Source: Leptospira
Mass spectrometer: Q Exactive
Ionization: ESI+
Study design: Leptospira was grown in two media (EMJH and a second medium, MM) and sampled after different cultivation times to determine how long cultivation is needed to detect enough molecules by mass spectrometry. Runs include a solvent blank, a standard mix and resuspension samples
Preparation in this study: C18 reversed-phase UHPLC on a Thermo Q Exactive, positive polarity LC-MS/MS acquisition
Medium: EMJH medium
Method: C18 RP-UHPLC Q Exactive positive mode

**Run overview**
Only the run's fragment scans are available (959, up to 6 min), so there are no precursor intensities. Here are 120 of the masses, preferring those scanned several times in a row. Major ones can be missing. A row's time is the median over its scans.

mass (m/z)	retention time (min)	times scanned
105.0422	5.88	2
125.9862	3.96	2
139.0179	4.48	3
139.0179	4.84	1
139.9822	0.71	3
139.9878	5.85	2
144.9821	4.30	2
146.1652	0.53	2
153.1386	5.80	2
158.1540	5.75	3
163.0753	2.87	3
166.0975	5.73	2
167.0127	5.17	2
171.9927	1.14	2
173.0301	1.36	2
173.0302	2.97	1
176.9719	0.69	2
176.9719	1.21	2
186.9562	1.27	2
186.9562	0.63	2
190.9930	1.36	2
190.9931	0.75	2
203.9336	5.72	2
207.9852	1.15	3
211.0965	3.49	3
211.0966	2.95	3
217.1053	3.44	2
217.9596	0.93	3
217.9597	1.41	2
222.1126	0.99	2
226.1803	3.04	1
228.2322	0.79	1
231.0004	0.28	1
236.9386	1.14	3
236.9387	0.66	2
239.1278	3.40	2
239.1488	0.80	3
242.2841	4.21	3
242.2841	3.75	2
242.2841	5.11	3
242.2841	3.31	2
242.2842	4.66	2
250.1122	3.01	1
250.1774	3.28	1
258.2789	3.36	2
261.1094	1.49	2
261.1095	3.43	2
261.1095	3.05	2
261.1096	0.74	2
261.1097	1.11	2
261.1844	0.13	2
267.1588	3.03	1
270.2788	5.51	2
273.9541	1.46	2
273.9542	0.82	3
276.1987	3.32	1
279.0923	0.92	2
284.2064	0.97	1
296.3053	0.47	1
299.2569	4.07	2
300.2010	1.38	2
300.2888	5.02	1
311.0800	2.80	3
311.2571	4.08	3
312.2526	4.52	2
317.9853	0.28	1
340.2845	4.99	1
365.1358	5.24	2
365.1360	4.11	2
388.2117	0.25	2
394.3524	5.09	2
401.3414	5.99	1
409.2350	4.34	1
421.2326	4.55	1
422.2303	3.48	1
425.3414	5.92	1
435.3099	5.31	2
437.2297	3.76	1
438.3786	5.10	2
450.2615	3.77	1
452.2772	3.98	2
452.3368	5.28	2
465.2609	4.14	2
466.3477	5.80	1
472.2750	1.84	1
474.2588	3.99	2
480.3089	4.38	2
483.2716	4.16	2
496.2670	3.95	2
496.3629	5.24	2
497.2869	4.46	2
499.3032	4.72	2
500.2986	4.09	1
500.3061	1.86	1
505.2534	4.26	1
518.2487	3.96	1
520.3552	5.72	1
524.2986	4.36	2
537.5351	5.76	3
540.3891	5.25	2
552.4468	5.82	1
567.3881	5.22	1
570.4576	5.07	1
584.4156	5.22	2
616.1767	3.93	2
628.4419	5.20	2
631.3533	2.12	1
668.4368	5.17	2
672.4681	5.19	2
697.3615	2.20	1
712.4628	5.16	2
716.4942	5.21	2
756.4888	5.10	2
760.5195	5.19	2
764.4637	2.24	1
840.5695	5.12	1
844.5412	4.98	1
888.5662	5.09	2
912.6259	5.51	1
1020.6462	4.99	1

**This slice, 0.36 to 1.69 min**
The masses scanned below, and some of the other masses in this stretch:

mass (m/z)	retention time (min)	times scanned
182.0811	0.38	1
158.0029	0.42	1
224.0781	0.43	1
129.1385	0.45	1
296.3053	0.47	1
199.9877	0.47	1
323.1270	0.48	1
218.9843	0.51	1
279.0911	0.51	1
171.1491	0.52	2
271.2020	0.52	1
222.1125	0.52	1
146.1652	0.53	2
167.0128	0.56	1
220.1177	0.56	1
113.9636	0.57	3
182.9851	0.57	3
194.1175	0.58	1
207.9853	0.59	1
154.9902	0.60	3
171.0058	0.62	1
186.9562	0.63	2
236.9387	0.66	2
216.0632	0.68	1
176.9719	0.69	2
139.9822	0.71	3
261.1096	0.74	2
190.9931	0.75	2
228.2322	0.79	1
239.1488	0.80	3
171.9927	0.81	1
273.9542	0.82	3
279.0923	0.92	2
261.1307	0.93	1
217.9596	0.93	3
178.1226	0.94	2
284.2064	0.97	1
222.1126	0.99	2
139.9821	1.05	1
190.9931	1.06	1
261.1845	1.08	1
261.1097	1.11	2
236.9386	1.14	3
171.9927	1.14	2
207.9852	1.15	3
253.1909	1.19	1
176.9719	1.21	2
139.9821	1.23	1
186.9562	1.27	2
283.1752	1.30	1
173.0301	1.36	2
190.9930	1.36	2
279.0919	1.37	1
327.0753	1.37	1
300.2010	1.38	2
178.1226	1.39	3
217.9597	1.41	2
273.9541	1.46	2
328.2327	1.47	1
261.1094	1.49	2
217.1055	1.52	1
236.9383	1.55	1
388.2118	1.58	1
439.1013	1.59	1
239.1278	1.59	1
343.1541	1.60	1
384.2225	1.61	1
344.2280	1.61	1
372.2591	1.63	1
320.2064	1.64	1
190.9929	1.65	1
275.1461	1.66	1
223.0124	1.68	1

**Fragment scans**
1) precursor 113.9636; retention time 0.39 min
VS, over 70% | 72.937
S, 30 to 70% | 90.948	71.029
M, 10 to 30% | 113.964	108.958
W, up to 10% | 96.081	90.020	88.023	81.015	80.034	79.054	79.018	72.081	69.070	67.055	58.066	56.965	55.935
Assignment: Probably not a sample metabolite as such: iron adduct ion, FeC2H4NO+. (p = 0.97)

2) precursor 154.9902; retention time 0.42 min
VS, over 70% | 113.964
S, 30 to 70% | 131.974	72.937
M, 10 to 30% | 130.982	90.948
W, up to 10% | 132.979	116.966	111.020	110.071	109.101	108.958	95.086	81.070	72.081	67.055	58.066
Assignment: Reads as inorganic or metal-containing ion. (p = 0.80)

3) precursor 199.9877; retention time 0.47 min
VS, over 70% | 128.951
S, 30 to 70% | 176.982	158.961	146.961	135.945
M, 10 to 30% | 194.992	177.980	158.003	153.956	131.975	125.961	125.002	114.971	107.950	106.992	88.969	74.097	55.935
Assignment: Reads as inorganic or metal-containing ion. (p = 0.80)

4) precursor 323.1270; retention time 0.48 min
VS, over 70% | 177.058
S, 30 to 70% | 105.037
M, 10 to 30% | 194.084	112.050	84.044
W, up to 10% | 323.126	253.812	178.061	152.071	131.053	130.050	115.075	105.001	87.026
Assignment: Losses from the precursor: C5H7NO3 to 194.084. Low-mass fragments fit 130.050 C5H8NO3+, 112.050 C4H6N3O+, 84.044 C4H6NO+. Ranked ion formulas (unconfirmed): C12H23N2O6S+ 0.38. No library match. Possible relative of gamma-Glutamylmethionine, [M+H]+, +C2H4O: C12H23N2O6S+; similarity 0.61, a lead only.

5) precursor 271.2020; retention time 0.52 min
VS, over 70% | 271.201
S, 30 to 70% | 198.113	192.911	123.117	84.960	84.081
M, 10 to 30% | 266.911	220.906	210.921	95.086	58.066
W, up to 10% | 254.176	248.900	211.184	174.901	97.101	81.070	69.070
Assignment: Losses from the precursor: NH3 to 254.176. Ranked ion formulas (unconfirmed): C14H27N2O3+ 0.65. If right, neutral C14H26N2O3, [M+H]+. If C14H27N2O3+: assigned product ions: 254.176 C14H24NO3+, 198.113 C10H16NO3+, 123.117 C9H15+, 97.101 C7H13+, 95.086 C7H11+, 84.081 C5H10N+, 81.070 C6H9+, 69.070 C5H9+, 58.066 C3H8N+. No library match.

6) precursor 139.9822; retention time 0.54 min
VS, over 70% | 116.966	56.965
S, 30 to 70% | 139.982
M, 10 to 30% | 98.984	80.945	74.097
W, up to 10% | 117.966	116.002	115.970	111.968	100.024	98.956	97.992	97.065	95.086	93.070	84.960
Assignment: Reads as inorganic or metal-containing ion. (p = 0.80)

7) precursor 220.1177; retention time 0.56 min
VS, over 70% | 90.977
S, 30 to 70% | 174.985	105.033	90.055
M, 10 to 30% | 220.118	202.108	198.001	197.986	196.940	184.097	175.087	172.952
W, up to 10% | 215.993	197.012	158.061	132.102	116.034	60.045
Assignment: Best ion formula, uncertain: C9H18NO5+. Much of the strong signal is not assigned to this ion.

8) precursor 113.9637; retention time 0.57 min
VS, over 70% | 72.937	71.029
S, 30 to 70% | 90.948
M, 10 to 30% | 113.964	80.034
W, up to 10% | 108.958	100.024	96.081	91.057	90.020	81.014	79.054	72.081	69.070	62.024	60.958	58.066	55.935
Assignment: Probably not a sample metabolite as such: iron adduct ion, FeC2H4NO+. (p = 0.97)

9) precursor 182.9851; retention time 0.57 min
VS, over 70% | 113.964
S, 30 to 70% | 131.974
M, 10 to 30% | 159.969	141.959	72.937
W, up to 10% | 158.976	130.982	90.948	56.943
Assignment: Reads as inorganic or metal-containing ion. (p = 0.80)

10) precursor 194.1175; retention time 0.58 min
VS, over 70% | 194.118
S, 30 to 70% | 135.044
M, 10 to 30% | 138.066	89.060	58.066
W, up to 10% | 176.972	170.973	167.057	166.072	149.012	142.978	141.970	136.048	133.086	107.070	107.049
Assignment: Composition C11H16NO2+; not identified further. (p = 0.98).
Peak formulas, by exact mass:
  m/z 58.066 C3H8N+
  m/z 107.049 C7H7O+ (C4H9NO lost)
  m/z 135.044 C8H7O2+ (C3H9N lost)
  m/z 194.118 C11H16NO2+ (precursor)
Structure candidates, most likely first:
  (4-carboxyphenyl)methyl-trimethylazanium, C[N+](C)(C)Cc1ccc(C(=O)O)cc1 as [M]+ (25%)
  (3-carboxyphenyl)methyl-trimethylazanium, C[N+](C)(C)Cc1cccc(C(=O)O)c1 as [M]+ (19%)
  1,3-Benzodioxolylbutanamine, CCC(N)Cc1ccc2c(c1)OCO2 as [M+H]+ (6%)
  not listed (50%)

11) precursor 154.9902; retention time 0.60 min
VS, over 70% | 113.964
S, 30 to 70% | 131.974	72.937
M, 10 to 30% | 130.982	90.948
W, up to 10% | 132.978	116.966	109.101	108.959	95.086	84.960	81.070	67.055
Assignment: Reads as inorganic or metal-containing ion. (p = 0.80)

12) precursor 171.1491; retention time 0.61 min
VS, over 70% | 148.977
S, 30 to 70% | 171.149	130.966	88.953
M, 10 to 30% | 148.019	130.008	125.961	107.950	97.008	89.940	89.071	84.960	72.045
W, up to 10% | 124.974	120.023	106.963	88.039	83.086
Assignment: Best ion formula, uncertain: C9H19N2O+. Much of the strong signal is not assigned to this ion.

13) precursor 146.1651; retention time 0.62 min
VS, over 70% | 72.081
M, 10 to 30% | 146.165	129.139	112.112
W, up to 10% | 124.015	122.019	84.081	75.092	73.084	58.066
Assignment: spermidine, C7H19N3, [M+H]+, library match (level 2). SMILES NCCCCNCCCN. Class: Organic nitrogen compounds > Organonitrogen compounds.
Peak formulas, by exact mass:
  m/z 58.066 C3H8N+ (C4H12N2 lost)
  m/z 72.081 C4H10N+ (piece *CCCCN)
  m/z 75.092 C3H11N2+ (C4H9N lost)
  m/z 129.139 C7H17N2+ (NH3 lost)
  m/z 146.165 C7H20N3+ (precursor)

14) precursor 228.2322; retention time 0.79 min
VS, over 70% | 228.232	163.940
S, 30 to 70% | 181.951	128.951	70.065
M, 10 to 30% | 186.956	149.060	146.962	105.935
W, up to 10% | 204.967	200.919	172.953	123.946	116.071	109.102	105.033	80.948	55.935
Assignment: Reads as inorganic or metal-containing ion. (p = 0.80)

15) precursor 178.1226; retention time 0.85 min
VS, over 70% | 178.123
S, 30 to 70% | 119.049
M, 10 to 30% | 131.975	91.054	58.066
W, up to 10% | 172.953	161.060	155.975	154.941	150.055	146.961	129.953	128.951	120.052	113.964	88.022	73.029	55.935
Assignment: Composition C11H16NO+; not identified further. (p = 0.99).
Peak formulas, by exact mass:
  m/z 58.066 C3H8N+
  m/z 91.054 C7H7+ (C4H9NO lost)
  m/z 119.049 C8H7O+ (C3H9N lost)
  m/z 178.123 C11H16NO+ (precursor)

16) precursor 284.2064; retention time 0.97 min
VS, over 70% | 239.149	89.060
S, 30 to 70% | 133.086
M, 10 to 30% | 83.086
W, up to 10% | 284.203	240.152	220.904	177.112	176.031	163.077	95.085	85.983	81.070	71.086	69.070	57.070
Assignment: [M+NH4]+ of C12H26O6; best candidate, uncertain: 3,6,9,12,15-Pentaoxaheptadecan-1-ol, CCOCCOCCOCCOCCOCCO. (p = 0.53). Likely class: Organooxygen compounds.
Peak formulas, by exact mass:
  m/z 57.070 C4H9+
  m/z 69.070 C5H9+
  m/z 71.086 C5H11+
  m/z 83.086 C6H11+
  m/z 89.060 C4H9O2+
  m/z 95.085 C7H11+
  m/z 133.086 C6H13O3+
  m/z 239.149 C10H23O6+ (C2H7N lost)
Structure candidates for C12H26O6 [M+NH4]+, most likely first:
  3,6,9,12,15-Pentaoxaheptadecan-1-ol, CCOCCOCCOCCOCCOCCO (53%)
  not listed (47%)

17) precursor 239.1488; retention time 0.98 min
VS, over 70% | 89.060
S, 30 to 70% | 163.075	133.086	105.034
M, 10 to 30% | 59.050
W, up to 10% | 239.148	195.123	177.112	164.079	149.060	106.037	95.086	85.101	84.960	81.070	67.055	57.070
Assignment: Composition C10H23O6+; not identified further. (p = 0.97). Likely class: Organooxygen compounds. May be an in-source fragment.
Peak formulas, by exact mass:
  m/z 59.050 C3H7O+
  m/z 89.060 C4H9O2+
  m/z 105.034 C7H5O+
  m/z 133.086 C6H13O3+
  m/z 195.123 C8H19O5+ (C2H4O lost)
  m/z 239.148 C10H23O6+ (precursor)

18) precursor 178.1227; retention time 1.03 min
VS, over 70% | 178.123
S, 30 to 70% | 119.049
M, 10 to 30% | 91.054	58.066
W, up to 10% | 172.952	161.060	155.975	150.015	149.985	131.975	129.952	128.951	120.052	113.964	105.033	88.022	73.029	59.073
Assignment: Composition C11H16NO+; not identified further. (p = 0.99).
Peak formulas, by exact mass:
  m/z 58.066 C3H8N+
  m/z 91.054 C7H7+ (C4H9NO lost)
  m/z 119.049 C8H7O+ (C3H9N lost)
  m/z 178.123 C11H16NO+ (precursor)

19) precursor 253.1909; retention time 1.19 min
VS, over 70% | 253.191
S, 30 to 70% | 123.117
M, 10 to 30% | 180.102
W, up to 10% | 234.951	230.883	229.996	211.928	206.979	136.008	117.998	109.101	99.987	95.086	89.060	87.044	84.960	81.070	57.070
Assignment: Best ion formula, uncertain: C14H25N2O2+. (p = 0.60).
Peak formulas, by exact mass:
  m/z 57.070 C4H9+
  m/z 81.070 C6H9+
  m/z 87.044 C4H7O2+
  m/z 95.086 C7H11+
  m/z 109.101 C8H13+
  m/z 123.117 C9H15+
  m/z 180.102 C10H14NO2+ (C4H11N lost)
  m/z 253.191 C14H25N2O2+ (precursor)

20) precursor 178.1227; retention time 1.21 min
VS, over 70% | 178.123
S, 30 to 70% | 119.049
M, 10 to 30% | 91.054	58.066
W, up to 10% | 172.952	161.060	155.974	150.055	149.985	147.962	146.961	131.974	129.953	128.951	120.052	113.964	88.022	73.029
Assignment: Composition C11H16NO+; not identified further. (p = 0.99).
Peak formulas, by exact mass:
  m/z 58.066 C3H8N+
  m/z 91.054 C7H7+ (C4H9NO lost)
  m/z 119.049 C8H7O+ (C3H9N lost)
  m/z 178.123 C11H16NO+ (precursor)

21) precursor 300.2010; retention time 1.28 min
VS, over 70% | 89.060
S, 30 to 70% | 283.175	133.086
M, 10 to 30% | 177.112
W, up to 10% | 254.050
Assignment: [M+NH4]+ of C12H26O7: Hexaethylene glycol, OCCOCCOCCOCCOCCOCCO. (p = 0.94). Likely class: Organooxygen compounds.
Peak formulas, by exact mass:
  m/z 89.060 C4H9O2+ (piece *CCOCCO)
  m/z 133.086 C6H13O3+ (piece *CCOCCOCCO)
  m/z 283.175 C12H27O7+ (NH3 lost)
Structure candidates for C12H26O7 [M+NH4]+, most likely first:
  Hexaethylene glycol, OCCOCCOCCOCCOCCOCCO (94%)
  not listed (6%)

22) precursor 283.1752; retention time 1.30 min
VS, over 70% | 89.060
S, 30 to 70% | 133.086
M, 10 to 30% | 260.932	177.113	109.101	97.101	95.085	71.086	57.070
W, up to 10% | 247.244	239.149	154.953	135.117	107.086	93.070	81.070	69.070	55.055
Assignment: Comes out with scan 21, and the two masses fit one molecule, C12H26O7, as [M+NH4]+ there and [M+H]+ here. Likely Hexaethylene glycol, OCCOCCOCCOCCOCCOCCO (C12H26O7, [M+H]+). (p = 0.78). Likely class: Organooxygen compounds.
Peak formulas, by exact mass:
  m/z 55.055 C4H7+
  m/z 57.070 C4H9+
  m/z 69.070 C5H9+
  m/z 71.086 C5H11+
  m/z 81.070 C6H9+
  m/z 89.060 C4H9O2+ (piece *CCOCCO)
  m/z 93.070 C7H9+
  m/z 95.085 C7H11+
  m/z 97.101 C7H13+
  m/z 107.086 C8H11+
  m/z 109.101 C8H13+
  m/z 133.086 C6H13O3+ (piece *CCOCCOCCO)
  m/z 135.117 C10H15+
  m/z 177.113 C8H17O4+ (piece *CCOCCOCCOCCO)
  m/z 239.149 C10H23O6+ (C2H4O lost)
Structure candidates for C12H26O7 [M+H]+, most likely first:
  Hexaethylene glycol, OCCOCCOCCOCCOCCOCCO (78%)
  not listed (22%)

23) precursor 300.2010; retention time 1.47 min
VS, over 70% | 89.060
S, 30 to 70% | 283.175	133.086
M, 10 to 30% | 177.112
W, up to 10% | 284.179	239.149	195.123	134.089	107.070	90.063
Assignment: [M+NH4]+ of C12H26O7: Hexaethylene glycol, OCCOCCOCCOCCOCCOCCO. (p = 0.94). Likely class: Organooxygen compounds.
Peak formulas, by exact mass:
  m/z 89.060 C4H9O2+ (piece *CCOCCO)
  m/z 133.086 C6H13O3+ (piece *CCOCCOCCO)
  m/z 283.175 C12H27O7+ (NH3 lost)
Structure candidates for C12H26O7 [M+NH4]+, most likely first:
  Hexaethylene glycol, OCCOCCOCCOCCOCCOCCO (94%)
  not listed (6%)

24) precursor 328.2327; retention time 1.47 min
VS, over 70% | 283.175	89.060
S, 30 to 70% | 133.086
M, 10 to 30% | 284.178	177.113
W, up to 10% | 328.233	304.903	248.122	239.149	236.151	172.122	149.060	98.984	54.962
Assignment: [M+NH4]+ of C14H30O7; best candidate, uncertain: CCOCCOCCOCCOCCOCCOCCO. (p = 0.62). Likely class: Organooxygen compounds.
Peak formulas, by exact mass:
  m/z 89.060 C4H9O2+
  m/z 133.086 C6H13O3+
  m/z 177.113 C8H17O4+
  m/z 239.149 C10H23O6+ (C4H11NO lost)
  m/z 283.175 C12H27O7+ (C2H7N lost)
  m/z 328.233 C14H34NO7+ (precursor)
Structure candidates for C14H30O7 [M+NH4]+, most likely first:
  CCOCCOCCOCCOCCOCCOCCO (62%)
  not listed (38%)

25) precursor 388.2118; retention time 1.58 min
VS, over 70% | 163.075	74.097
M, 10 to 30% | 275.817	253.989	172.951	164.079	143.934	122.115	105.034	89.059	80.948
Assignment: Composition C22H30NO5+; not identified further. (p = 0.90).
Peak formulas, by exact mass:
  m/z 74.097 C4H12N+
  m/z 105.034 C7H5O+
  m/z 163.075 C10H11O2+

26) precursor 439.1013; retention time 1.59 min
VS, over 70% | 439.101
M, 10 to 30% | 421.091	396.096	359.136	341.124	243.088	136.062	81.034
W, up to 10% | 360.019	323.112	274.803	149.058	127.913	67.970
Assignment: C17H20N4O8P+; most likely C17H19N4O8P as [M+H]+. No structure assigned. (p = 0.87). Likely class: Pteridines and derivatives.
Peak formulas, by exact mass:
  m/z 81.034 C5H5O+
  m/z 243.088 C12H11N4O2+
  m/z 341.124 C17H17N4O4+ (H3PO4 lost)
  m/z 359.136 C17H19N4O5+ (HPO3 lost)
  m/z 396.096 C16H19N3O7P+ (HNCO lost)
  m/z 421.091 C17H18N4O7P+ (H2O lost)
  m/z 439.101 C17H20N4O8P+ (precursor)
Structure candidates, most likely first:
  Cc1cc2nc3c(O)nc(=O)nc-3n(CC(O)C(O)C3COP(=O)(O)O3)c2cc1C as [M+H]+ (16%)
  flavin mononucleotide, Cc1cc2nc3c(O)nc(=O)nc-3n(CC(O)C(O)C(O)COP(=O)(O)O)c2cc1C as [M+H-H2O]+ (4%)
  not listed (80%)

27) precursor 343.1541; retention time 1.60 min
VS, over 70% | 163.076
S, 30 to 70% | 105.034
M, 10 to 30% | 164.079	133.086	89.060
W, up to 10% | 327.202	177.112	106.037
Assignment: Composition C20H23O5+; not identified further. (p = 1.00). Likely class: Benzene and substituted derivatives.
Peak formulas, by exact mass:
  m/z 105.034 C7H5O+
  m/z 163.076 C10H11O2+

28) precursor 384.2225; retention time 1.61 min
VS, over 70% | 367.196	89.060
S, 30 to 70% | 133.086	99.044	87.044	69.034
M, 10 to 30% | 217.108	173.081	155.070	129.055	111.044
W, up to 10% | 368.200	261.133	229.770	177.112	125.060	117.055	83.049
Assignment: Composition C16H34NO9+; not identified further. (p = 0.93).
Peak formulas, by exact mass:
  m/z 69.034 C4H5O+
  m/z 83.049 C5H7O+
  m/z 87.044 C4H7O2+
  m/z 89.060 C4H9O2+
  m/z 99.044 C5H7O2+
  m/z 111.044 C6H7O2+
  m/z 117.055 C5H9O3+
  m/z 125.060 C7H9O2+
  m/z 129.055 C6H9O3+
  m/z 133.086 C6H13O3+
  m/z 155.070 C8H11O3+
  m/z 173.081 C8H13O4+
  m/z 177.112 C8H17O4+
  m/z 367.196 C16H31O9+ (NH3 lost)

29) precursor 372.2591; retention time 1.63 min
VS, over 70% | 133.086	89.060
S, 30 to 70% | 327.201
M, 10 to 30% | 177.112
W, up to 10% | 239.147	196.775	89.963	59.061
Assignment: C16H38NO8+; most likely C16H34O8 as [M+NH4]+. No structure assigned. (p = 0.94). Likely class: Organooxygen compounds.
Peak formulas, by exact mass:
  m/z 89.060 C4H9O2+
  m/z 133.086 C6H13O3+
  m/z 177.112 C8H17O4+
  m/z 327.201 C14H31O8+ (C2H7N lost)
Structure candidates for C16H34O8 [M+NH4]+, most likely first:
  CCOCCOCCOCCOCCOCCOCCOCCO (20%)
  not listed (80%)

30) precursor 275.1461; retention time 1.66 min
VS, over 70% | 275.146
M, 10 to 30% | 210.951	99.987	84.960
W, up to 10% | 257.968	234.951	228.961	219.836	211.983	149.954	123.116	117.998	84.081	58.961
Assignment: Low-mass fragments fit 123.116 C9H15+. No formula scored well. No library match.

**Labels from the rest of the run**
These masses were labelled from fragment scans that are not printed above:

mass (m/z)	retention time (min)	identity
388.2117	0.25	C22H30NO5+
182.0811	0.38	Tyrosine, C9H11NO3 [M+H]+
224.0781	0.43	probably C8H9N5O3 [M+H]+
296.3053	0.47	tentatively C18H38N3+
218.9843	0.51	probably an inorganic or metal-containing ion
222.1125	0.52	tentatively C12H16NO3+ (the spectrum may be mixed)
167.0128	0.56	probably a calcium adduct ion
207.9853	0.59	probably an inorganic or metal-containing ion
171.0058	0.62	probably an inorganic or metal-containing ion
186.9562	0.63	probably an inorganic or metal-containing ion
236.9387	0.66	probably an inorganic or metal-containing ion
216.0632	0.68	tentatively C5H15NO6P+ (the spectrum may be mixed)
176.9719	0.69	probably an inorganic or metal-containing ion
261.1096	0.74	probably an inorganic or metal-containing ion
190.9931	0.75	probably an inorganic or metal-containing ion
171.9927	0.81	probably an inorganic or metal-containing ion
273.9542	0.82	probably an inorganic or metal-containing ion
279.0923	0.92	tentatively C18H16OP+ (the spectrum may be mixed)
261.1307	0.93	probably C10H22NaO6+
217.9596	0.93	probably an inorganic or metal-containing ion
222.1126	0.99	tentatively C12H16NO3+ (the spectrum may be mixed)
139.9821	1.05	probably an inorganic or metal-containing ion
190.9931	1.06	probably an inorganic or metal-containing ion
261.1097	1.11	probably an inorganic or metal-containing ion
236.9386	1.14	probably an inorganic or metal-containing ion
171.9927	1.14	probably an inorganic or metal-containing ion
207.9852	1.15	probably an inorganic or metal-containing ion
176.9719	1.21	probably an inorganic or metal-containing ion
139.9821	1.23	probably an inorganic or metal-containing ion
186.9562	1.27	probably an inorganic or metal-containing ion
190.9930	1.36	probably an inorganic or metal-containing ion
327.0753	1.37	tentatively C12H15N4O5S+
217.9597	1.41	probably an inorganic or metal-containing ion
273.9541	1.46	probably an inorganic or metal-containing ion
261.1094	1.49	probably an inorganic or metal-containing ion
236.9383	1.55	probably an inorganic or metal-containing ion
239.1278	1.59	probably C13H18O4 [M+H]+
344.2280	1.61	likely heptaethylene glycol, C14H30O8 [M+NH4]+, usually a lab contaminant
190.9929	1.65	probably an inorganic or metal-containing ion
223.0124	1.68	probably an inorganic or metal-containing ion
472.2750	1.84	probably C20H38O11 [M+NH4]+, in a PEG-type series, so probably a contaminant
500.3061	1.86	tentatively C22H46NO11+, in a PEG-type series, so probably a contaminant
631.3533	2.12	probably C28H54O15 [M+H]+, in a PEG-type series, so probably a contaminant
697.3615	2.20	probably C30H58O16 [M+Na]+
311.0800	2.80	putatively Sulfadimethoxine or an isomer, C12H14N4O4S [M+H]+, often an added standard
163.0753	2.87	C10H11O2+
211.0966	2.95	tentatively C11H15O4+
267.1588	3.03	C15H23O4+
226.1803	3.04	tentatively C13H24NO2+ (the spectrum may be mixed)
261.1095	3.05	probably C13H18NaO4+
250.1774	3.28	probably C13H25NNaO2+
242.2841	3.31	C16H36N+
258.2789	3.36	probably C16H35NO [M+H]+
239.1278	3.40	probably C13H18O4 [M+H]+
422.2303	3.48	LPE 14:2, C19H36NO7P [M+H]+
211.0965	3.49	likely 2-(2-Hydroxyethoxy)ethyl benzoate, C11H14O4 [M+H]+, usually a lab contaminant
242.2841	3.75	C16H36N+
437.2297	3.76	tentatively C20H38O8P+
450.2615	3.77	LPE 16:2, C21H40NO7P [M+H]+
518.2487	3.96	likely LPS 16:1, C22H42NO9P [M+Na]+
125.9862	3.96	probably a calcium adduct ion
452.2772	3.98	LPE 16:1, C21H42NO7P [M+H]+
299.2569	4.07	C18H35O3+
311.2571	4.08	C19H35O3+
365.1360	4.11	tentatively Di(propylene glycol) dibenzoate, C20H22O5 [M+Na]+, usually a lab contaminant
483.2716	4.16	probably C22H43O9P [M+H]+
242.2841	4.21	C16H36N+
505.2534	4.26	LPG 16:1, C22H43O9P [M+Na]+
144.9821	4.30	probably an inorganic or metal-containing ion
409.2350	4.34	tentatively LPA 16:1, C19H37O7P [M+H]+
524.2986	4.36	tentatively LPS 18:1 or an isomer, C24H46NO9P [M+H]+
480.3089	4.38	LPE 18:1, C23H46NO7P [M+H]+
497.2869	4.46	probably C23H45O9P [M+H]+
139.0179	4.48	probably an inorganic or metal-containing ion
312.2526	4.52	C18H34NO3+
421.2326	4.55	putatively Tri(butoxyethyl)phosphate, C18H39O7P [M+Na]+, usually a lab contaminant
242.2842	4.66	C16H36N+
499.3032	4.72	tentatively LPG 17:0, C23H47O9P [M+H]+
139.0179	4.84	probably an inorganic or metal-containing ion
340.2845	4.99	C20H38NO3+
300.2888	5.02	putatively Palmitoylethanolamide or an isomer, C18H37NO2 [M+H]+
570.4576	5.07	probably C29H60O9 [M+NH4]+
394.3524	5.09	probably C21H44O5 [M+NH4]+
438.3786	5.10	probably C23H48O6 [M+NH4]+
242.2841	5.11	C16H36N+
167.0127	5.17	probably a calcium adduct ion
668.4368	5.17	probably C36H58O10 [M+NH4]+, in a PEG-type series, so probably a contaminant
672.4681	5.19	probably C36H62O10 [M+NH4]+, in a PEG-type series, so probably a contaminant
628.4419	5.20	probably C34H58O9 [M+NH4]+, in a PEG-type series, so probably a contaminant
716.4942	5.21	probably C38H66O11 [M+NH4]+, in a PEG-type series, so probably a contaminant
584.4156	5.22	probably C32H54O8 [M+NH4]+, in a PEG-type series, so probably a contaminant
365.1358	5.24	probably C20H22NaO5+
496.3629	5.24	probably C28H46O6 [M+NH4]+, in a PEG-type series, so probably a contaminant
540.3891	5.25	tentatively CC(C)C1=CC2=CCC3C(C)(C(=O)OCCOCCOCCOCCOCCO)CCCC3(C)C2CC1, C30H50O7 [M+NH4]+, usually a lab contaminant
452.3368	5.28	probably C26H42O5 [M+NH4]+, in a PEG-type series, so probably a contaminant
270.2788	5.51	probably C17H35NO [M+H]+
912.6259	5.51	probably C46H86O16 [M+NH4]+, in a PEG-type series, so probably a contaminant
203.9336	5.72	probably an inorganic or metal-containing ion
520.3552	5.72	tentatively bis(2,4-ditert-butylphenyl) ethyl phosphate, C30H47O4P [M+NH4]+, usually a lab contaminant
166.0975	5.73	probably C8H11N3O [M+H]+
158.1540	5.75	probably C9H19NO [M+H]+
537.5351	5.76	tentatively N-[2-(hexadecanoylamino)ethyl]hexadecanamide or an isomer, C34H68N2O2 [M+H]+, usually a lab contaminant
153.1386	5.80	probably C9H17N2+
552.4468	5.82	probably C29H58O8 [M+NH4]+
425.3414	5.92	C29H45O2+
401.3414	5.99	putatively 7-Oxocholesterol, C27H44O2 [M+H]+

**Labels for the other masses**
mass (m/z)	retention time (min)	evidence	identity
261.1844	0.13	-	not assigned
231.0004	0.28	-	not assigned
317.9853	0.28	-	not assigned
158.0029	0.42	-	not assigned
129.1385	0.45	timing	probably [M+H-NH3]+ of the molecule that gives 146.1652 (putatively spermidine)
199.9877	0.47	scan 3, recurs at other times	probably an inorganic or metal-containing ion (perhaps background, or a peak's tail)
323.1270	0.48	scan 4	not assigned
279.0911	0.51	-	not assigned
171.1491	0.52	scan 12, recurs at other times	tentatively C9H19N2O+ (the spectrum may be mixed) (perhaps background, or a peak's tail)
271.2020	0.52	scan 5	not assigned
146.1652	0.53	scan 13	putatively spermidine, C7H19N3 [M+H]+
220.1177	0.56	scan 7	tentatively C9H18NO5+ (the spectrum may be mixed)
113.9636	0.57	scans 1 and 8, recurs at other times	probably an iron adduct ion (perhaps background, or a peak's tail)
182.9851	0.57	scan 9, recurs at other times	probably an inorganic or metal-containing ion (perhaps background, or a peak's tail)
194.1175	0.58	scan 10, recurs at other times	C11H16NO2+ (perhaps background, or a peak's tail)
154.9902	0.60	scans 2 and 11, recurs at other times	probably an inorganic or metal-containing ion (perhaps background, or a peak's tail)
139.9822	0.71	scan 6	probably an inorganic or metal-containing ion
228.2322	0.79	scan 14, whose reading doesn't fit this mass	not assigned
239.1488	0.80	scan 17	C10H23O6+
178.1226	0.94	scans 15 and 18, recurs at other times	C11H16NO+ (perhaps background, or a peak's tail)
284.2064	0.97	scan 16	tentatively 3,6,9,12,15-Pentaoxaheptadecan-1-ol, C12H26O6 [M+NH4]+, usually a lab contaminant
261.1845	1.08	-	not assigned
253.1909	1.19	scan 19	tentatively C14H25N2O2+
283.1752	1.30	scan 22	likely Hexaethylene glycol, C12H26O7 [M+H]+, usually a lab contaminant
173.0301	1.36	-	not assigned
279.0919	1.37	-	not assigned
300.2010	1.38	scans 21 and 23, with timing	probably [M+NH4]+ of the molecule that gives 283.1752 (likely Hexaethylene glycol), usually a lab contaminant
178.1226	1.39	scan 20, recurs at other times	C11H16NO+ (perhaps background, or a peak's tail)
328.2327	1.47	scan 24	tentatively CCOCCOCCOCCOCCOCCOCCO, C14H30O7 [M+NH4]+, usually a lab contaminant
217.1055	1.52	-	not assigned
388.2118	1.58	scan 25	C22H30NO5+
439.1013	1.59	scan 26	probably C17H19N4O8P [M+H]+
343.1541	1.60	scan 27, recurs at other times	C20H23O5+ (perhaps background, or a peak's tail)
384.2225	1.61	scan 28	C16H34NO9+, in a PEG-type series, so probably a contaminant
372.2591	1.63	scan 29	probably C16H34O8 [M+NH4]+, in a PEG-type series, so probably a contaminant
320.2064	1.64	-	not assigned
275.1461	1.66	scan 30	not assigned
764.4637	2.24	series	likely an ethoxylated polymer, one of a series 44.026 Da apart in neutral mass
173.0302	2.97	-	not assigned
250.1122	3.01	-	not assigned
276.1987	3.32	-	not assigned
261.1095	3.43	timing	probably [M+Na]+ of the molecule that gives 239.1278 (C13H18O4)
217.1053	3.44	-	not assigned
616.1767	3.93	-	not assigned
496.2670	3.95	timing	probably [M+H]+ of the molecule that gives 518.2487 (likely LPS 16:1)
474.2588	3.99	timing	probably [M+Na]+ of the molecule that gives 452.2772 (LPE 16:1)
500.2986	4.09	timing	probably [M+NH4]+ of the molecule that gives 483.2716 (C22H43O9P)
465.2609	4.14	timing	probably [M+H-H2O]+ of the molecule that gives 483.2716 (C22H43O9P)
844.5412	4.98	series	likely an ethoxylated polymer, one of a series 44.026 Da apart in neutral mass
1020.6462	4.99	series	likely an ethoxylated polymer, one of a series 44.026 Da apart in neutral mass
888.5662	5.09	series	likely an ethoxylated polymer, one of a series 44.026 Da apart in neutral mass
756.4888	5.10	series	likely an ethoxylated polymer, one of a series 44.026 Da apart in neutral mass
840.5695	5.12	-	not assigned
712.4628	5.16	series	likely an ethoxylated polymer, one of a series 44.026 Da apart in neutral mass
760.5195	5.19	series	likely an ethoxylated polymer, one of a series 44.026 Da apart in neutral mass
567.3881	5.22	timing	probably [M+H]+ of the molecule that gives 584.4156 (C32H54O8), in a PEG-type series, so probably a contaminant
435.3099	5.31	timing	probably [M+H]+ of the molecule that gives 452.3368 (C26H42O5), in a PEG-type series, so probably a contaminant
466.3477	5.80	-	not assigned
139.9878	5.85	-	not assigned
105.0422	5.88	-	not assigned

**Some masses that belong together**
- At 0.53 min, 2 masses probably come from one molecule, putatively spermidine (C7H19N3): 146.1652 [M+H]+ and 129.1385 [M+H-NH3]+.
- At 1.30 min, 2 masses probably come from one molecule, likely Hexaethylene glycol (C12H26O7), usually a lab contaminant: 283.1752 [M+H]+ and 300.2010 [M+NH4]+.
- At 3.40 min, 2 masses probably come from one molecule, C13H18O4: 239.1278 [M+H]+ and 261.1095 [M+Na]+.
- At 3.96 min, 2 masses probably come from one molecule, likely LPS 16:1 (C22H42NO9P): 518.2487 [M+Na]+ and 496.2670 [M+H]+.
- At 3.98 min, 2 masses probably come from one molecule, LPE 16:1 (C21H42NO7P): 452.2772 [M+H]+ and 474.2588 [M+Na]+.
- At 4.16 min, 3 masses probably come from one molecule, C22H43O9P: 483.2716 [M+H]+, 500.2986 [M+NH4]+ and 465.2609 [M+H-H2O]+.
- At 5.22 min, 2 masses probably come from one molecule, C32H54O8, in a PEG-type series, so probably a contaminant: 584.4156 [M+NH4]+ and 567.3881 [M+H]+.
- At 5.28 min, 2 masses probably come from one molecule, C26H42O5, in a PEG-type series, so probably a contaminant: 452.3368 [M+NH4]+ and 435.3099 [M+H]+.